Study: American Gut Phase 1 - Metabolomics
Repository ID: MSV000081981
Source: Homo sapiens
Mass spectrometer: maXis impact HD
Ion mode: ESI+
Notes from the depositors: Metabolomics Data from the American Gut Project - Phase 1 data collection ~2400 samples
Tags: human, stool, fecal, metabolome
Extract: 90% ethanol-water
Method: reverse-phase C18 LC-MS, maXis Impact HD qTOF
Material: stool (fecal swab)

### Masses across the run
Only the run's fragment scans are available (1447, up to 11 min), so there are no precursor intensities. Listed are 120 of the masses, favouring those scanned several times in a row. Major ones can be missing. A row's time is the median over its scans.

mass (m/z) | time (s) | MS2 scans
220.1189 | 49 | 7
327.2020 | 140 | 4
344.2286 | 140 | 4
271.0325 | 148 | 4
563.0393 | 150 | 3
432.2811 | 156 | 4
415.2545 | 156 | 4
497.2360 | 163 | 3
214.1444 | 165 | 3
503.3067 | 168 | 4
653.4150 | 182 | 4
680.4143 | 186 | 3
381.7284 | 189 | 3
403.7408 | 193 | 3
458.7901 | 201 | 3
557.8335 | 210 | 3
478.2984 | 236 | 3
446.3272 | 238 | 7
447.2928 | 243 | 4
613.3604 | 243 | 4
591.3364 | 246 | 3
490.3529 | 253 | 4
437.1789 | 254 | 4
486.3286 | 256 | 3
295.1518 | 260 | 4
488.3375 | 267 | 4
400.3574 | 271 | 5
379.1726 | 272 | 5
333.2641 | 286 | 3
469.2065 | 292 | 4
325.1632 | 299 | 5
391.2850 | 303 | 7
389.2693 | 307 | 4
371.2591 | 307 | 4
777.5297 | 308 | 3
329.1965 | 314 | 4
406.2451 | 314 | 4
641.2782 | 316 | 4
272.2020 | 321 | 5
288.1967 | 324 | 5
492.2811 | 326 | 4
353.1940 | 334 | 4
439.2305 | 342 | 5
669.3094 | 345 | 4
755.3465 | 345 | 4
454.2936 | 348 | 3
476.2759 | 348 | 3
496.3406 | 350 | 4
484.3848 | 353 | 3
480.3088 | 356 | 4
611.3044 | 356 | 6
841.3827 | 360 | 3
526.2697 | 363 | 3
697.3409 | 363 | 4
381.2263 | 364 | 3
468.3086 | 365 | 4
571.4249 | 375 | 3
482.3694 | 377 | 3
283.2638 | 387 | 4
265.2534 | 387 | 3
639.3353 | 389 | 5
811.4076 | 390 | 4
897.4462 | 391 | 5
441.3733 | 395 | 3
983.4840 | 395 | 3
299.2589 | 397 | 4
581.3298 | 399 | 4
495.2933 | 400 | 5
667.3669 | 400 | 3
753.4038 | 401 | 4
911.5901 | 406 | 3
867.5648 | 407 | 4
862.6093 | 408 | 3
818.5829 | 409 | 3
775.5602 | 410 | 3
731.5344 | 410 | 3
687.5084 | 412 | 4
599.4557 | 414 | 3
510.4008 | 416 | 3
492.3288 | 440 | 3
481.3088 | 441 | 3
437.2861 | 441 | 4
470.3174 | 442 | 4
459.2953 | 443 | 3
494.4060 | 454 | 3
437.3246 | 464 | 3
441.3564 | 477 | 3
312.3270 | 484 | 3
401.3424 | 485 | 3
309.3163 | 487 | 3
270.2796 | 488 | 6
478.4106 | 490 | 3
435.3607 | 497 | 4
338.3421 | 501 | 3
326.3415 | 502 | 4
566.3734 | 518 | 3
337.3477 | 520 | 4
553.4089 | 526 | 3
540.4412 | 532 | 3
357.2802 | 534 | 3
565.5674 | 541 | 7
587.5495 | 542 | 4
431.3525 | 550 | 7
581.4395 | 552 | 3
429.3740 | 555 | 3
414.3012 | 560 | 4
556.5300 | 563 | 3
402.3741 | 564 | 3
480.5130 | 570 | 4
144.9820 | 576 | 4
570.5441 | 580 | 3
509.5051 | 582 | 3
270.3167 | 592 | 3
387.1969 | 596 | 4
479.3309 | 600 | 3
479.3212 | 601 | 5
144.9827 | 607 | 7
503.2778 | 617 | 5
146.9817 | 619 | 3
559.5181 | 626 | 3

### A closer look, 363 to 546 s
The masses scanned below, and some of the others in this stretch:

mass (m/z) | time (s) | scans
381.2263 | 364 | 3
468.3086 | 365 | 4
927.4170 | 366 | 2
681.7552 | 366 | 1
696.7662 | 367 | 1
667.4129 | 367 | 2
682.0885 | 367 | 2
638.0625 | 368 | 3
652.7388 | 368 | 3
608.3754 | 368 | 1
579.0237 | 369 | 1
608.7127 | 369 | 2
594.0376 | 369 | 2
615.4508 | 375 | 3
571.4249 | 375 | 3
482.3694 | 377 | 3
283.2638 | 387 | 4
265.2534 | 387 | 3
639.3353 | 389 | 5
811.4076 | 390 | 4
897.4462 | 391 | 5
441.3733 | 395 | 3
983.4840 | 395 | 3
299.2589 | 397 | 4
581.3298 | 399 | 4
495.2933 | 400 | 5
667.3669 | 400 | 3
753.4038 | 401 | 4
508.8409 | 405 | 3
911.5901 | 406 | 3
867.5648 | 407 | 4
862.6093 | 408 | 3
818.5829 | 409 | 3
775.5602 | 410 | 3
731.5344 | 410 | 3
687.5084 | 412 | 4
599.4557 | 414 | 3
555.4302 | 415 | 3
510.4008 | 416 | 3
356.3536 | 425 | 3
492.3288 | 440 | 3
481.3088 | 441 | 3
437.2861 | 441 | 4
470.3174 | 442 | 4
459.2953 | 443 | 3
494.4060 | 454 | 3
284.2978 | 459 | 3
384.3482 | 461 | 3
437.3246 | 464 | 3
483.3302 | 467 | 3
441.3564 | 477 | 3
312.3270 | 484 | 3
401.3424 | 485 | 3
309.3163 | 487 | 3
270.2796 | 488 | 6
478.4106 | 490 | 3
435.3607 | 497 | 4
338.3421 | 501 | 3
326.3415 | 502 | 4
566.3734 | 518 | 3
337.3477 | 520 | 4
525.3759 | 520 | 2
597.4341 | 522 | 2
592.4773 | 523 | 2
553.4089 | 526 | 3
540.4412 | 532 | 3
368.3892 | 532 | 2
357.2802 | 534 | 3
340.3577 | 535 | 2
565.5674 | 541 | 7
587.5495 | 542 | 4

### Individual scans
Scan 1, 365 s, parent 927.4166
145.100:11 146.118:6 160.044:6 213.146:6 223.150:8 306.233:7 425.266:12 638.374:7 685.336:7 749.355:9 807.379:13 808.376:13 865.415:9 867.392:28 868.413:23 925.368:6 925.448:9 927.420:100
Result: Ion formula probably C43H68NaO20+. This scan alone may not settle the call.
Annotated peaks: 145.100 = C11H13+; 213.146 = C10H22NaO3+; 306.233 = C23H30+•; 638.374 = C36H55NaO8+•; 685.336 = C32H54NaO14+; 865.415 = C42H66NaO17+; 867.392 = C41H64NaO18+; 927.420 = precursor

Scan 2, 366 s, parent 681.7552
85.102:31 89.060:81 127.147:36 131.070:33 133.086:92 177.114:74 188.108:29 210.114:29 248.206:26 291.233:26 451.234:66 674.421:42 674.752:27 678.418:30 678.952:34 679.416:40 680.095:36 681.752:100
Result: Low-mass fragments fit 133.086 C6H13O3+, 127.147 C9H19+, 89.060 C4H9O2+.

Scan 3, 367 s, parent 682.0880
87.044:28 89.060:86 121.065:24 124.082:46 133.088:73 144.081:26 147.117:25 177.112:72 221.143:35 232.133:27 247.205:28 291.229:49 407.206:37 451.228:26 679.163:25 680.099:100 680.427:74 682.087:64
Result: Low-mass fragments fit 147.117 C11H15+, 144.081 C10H10N+, 121.065 C8H9O+, 89.060 C4H9O2+, 87.044 C4H7O2+.

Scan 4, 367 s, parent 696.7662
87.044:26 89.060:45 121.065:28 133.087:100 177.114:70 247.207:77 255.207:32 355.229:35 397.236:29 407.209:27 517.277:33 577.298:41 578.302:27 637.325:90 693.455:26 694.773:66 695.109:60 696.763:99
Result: Low-mass fragments fit 121.065 C8H9O+, 89.060 C4H9O2+, 87.044 C4H7O2+.

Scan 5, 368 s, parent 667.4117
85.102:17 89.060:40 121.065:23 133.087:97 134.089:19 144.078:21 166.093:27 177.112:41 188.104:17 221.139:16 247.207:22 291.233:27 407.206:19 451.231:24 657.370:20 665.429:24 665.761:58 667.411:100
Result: Low-mass fragments fit 121.065 C8H9O+, 89.060 C4H9O2+, 85.102 C6H13+.

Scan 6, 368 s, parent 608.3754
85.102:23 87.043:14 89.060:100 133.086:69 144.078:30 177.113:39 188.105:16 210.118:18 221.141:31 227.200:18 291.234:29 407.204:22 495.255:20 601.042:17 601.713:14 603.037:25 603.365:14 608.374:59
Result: Low-mass fragments fit 133.086 C6H13O3+, 89.060 C4H9O2+, 87.043 C4H7O2+, 85.102 C6H13+.

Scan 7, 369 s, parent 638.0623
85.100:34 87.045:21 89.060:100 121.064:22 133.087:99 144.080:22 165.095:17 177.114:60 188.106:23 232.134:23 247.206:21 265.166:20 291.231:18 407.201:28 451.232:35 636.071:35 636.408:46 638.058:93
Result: Low-mass fragments fit 144.080 C10H10N+, 133.087 C6H13O3+, 89.060 C4H9O2+, 87.045 C4H7O2+, 85.100 C6H13+.

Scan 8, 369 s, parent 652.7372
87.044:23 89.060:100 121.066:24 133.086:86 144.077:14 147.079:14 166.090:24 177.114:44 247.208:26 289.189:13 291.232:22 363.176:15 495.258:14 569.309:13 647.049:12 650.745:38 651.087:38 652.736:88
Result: Low-mass fragments fit 133.086 C6H13O3+, 89.060 C4H9O2+, 87.044 C4H7O2+.

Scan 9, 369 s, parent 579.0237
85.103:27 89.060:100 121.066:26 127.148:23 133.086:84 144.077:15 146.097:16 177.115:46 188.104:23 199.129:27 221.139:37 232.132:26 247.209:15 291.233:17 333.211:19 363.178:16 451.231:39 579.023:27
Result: Low-mass fragments fit 146.097 C10H12N+, 133.086 C6H13O3+, 127.148 C9H19+, 89.060 C4H9O2+.

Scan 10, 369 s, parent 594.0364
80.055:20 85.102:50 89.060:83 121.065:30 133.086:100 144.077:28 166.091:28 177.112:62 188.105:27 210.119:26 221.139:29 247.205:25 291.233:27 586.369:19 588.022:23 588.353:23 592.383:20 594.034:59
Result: Low-mass fragments fit 133.086 C6H13O3+, 121.065 C8H9O+, 89.060 C4H9O2+.

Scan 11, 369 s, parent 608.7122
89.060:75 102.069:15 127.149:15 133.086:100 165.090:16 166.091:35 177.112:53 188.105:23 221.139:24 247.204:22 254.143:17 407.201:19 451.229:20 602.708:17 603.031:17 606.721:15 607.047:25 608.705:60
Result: Low-mass fragments fit 133.086 C6H13O3+, 89.060 C4H9O2+.

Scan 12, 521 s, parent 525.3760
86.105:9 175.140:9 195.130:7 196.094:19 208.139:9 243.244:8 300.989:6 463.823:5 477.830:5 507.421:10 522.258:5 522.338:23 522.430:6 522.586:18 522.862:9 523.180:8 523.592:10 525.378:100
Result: Ion formula probably C28H54NaO7+. This ion alone may not settle the call.

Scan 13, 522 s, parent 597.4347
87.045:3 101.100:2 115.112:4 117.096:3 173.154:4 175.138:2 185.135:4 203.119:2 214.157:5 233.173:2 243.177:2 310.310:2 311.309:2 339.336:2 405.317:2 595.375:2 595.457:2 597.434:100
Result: Ion formula probably C32H62NaO8+. This ion alone may not settle the call.

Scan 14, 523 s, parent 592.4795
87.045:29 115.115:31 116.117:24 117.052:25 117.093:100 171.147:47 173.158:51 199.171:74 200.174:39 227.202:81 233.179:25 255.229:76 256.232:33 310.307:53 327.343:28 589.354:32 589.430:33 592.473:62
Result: Low-mass fragments fit 116.117 C5H14N3+.

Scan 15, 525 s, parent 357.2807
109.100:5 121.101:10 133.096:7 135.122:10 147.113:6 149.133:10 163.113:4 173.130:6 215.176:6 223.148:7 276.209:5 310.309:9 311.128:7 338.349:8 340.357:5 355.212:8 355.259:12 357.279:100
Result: Ion formula probably C24H37O2+. This scan alone may not settle the call.

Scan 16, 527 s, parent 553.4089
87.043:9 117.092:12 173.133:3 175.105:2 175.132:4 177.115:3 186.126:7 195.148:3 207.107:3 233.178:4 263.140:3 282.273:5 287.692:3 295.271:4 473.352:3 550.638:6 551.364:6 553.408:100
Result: Ion formula probably C30H58NaO7+. This scan alone may not settle the call.

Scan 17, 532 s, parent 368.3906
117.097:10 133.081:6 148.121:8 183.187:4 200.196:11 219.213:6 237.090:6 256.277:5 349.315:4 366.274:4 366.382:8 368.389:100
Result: Ion formula probably C24H50NO+. This scan alone may not settle the call.

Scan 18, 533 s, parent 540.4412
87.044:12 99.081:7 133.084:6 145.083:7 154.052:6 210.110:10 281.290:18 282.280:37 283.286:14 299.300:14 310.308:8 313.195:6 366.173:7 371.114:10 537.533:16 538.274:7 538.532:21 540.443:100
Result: Low-mass fragments fit 99.081 C6H11O+, 87.044 C4H7O2+.

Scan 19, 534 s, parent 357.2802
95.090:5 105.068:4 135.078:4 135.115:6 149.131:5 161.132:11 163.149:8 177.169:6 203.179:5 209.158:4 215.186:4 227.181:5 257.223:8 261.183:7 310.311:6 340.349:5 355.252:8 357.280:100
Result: Ion formula probably C24H37O2+.

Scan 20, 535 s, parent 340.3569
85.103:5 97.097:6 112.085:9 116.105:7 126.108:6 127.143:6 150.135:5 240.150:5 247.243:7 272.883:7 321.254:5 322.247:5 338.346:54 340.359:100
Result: Ion formula C22H46NO+; adduct and structure open. This scan alone may not settle the call.

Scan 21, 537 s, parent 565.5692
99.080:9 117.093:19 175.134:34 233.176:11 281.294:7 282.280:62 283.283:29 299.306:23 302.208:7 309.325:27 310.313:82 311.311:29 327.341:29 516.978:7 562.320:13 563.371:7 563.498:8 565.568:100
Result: Ion formula probably C36H73N2O2+. This scan alone may not settle the call.

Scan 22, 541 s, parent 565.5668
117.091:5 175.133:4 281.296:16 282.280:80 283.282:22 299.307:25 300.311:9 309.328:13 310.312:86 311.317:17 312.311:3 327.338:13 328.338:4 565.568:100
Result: Ion formula C36H73N2O2+; adduct and structure open.

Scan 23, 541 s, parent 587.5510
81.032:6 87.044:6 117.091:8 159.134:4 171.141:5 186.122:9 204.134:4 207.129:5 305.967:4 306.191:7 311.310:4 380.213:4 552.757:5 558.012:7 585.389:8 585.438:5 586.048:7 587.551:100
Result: Ion formula C36H72N2NaO2+; adduct and structure open. This ion alone may not settle the call.

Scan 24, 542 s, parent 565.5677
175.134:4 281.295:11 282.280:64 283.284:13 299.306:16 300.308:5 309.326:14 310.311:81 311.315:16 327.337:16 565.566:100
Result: Likely N-[2-(hexadecanoylamino)ethyl]octadecanamide, CCCCCCCCCCCCCCCCCC(=O)NCCNC(=O)CCCCCCCCCCCCCCC or a close isomer (C36H72N2O2, [M+H]+). Likely class: Fatty Acyls.
Annotated peaks: 281.295 = C18H37N2+; 282.280 = C18H36NO+; 299.306 = C18H39N2O+; 309.326 = C20H41N2+; 310.311 = C20H40NO+; 327.337 = C20H43N2O+; 565.566 = precursor

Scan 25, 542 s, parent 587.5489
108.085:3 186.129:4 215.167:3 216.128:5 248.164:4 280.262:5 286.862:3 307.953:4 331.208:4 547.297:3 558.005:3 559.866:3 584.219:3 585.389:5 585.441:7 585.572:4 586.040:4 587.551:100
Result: Appears at about the same time as scan 24, and the two masses fit one molecule, C36H72N2O2, as [M+H]+ there and [M+Na]+ here. The ion is then C36H72N2NaO2+.

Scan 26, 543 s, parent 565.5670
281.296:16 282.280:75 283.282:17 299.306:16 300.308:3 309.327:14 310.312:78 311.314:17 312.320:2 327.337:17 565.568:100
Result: Likely N-[2-(hexadecanoylamino)ethyl]octadecanamide, CCCCCCCCCCCCCCCCCC(=O)NCCNC(=O)CCCCCCCCCCCCCCC or a close isomer (C36H72N2O2, [M+H]+). Likely class: Fatty Acyls. This scan alone may not settle the call.
Annotated peaks: 281.296 = C18H37N2+; 299.306 = C18H39N2O+; 309.327 = C20H41N2+; 310.312 = C20H40NO+; 327.337 = C20H43N2O+; 565.568 = precursor

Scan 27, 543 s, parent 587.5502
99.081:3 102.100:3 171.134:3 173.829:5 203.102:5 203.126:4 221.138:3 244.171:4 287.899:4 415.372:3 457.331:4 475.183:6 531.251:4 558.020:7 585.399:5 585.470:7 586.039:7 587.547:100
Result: Comes out with scan 24, and the two masses fit one molecule, C36H72N2O2, as [M+H]+ there and [M+Na]+ here. That would make the ion C36H72N2NaO2+.

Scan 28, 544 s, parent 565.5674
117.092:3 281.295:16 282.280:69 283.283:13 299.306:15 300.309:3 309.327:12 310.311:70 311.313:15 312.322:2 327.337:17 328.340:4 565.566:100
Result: Likely N-[2-(hexadecanoylamino)ethyl]octadecanamide, CCCCCCCCCCCCCCCCCC(=O)NCCNC(=O)CCCCCCCCCCCCCCC or a close isomer (C36H72N2O2, [M+H]+). Likely class: Fatty Acyls.
Annotated peaks: 281.295 = C18H37N2+; 282.280 = C18H36NO+; 299.306 = C18H39N2O+; 309.327 = C20H41N2+; 310.311 = C20H40NO+; 327.337 = C20H43N2O+; 565.566 = precursor

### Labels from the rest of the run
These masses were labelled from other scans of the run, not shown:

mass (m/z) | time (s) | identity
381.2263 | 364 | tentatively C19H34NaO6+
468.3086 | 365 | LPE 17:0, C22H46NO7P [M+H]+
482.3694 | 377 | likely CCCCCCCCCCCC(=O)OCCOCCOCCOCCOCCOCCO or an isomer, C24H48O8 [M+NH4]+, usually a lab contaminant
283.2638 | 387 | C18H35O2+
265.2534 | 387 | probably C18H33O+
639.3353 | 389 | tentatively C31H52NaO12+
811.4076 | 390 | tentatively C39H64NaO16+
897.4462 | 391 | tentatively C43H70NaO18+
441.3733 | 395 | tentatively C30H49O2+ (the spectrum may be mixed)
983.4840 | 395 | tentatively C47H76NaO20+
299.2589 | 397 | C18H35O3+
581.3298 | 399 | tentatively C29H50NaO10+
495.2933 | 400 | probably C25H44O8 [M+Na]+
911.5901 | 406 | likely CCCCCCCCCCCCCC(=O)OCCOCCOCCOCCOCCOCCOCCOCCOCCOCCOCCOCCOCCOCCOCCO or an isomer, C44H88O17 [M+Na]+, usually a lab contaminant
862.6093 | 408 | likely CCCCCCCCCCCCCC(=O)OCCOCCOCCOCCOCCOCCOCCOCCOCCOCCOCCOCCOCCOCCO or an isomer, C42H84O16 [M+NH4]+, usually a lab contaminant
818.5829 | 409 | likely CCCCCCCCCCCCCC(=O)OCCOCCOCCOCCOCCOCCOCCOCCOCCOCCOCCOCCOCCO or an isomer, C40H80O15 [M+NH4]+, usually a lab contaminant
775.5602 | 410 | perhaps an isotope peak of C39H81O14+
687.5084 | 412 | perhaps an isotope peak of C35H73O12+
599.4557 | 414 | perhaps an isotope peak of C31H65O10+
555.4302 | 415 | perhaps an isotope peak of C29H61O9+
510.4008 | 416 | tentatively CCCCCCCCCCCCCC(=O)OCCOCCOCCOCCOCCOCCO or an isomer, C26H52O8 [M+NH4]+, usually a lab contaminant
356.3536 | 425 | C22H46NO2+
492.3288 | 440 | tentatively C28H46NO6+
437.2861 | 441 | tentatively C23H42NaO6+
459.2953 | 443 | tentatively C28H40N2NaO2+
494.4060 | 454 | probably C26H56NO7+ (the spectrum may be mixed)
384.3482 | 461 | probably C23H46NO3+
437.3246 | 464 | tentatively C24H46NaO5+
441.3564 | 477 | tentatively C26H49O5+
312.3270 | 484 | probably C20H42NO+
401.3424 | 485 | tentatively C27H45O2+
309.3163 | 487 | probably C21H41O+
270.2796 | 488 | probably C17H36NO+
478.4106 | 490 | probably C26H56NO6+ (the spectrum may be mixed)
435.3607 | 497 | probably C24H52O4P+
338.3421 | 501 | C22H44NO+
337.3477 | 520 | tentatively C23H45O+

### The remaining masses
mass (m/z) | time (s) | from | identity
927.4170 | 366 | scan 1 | tentatively C43H68NaO20+
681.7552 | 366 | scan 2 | unknown
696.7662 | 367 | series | probably an ethoxylated polymer, in a series with steps of C2H4O
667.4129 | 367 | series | probably an ethoxylated polymer, in a series with steps of C2H4O
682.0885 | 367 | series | probably an ethoxylated polymer, in a series with steps of C2H4O
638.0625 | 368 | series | probably an ethoxylated polymer, in a series with steps of C2H4O
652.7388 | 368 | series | probably an ethoxylated polymer, in a series with steps of C2H4O
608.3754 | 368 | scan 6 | unknown
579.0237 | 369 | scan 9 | unknown
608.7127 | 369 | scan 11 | unknown
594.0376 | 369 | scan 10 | unknown
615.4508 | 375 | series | probably an ethoxylated polymer, in a series with steps of C2H4O
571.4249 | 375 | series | probably an ethoxylated polymer, in a series with steps of C2H4O
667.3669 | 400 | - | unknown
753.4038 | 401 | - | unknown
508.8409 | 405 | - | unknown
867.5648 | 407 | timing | probably [M+Na]+ of the molecule that gives 862.6093 (C42H84O16), usually a lab contaminant
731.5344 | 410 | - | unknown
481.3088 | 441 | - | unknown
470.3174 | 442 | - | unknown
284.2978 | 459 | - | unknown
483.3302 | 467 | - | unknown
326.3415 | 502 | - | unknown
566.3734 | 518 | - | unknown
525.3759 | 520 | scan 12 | tentatively C28H54NaO7+
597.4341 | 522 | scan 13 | tentatively C32H62NaO8+
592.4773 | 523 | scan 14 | unknown
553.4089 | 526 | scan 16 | tentatively C30H58NaO7+
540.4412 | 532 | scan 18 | unknown
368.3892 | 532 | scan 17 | tentatively C24H50NO+
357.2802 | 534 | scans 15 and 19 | tentatively C24H37O2+
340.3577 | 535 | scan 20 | probably C22H46NO+
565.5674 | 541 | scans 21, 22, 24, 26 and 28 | likely N-[2-(hexadecanoylamino)ethyl]octadecanamide or an isomer, C36H72N2O2 [M+H]+, usually a lab contaminant
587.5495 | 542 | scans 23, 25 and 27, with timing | probably [M+Na]+ of the molecule that gives 565.5674 (likely N-[2-(hexadecanoylamino)ethyl]octadecanamide or an isomer), usually a lab contaminant

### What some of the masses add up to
- At 408 s, 2 masses probably come from one molecule, likely CCCCCCCCCCCCCC(=O)OCCOCCOCCOCCOCCOCCOCCOCCOCCOCCOCCOCCOCCOCCO or an isomer (C42H84O16), usually a lab contaminant: 862.6093 [M+NH4]+ and 867.5648 [M+Na]+.
- At 541 s, 2 masses probably come from one molecule, likely N-[2-(hexadecanoylamino)ethyl]octadecanamide or an isomer (C36H72N2O2), usually a lab contaminant: 565.5674 [M+H]+ and 587.5495 [M+Na]+.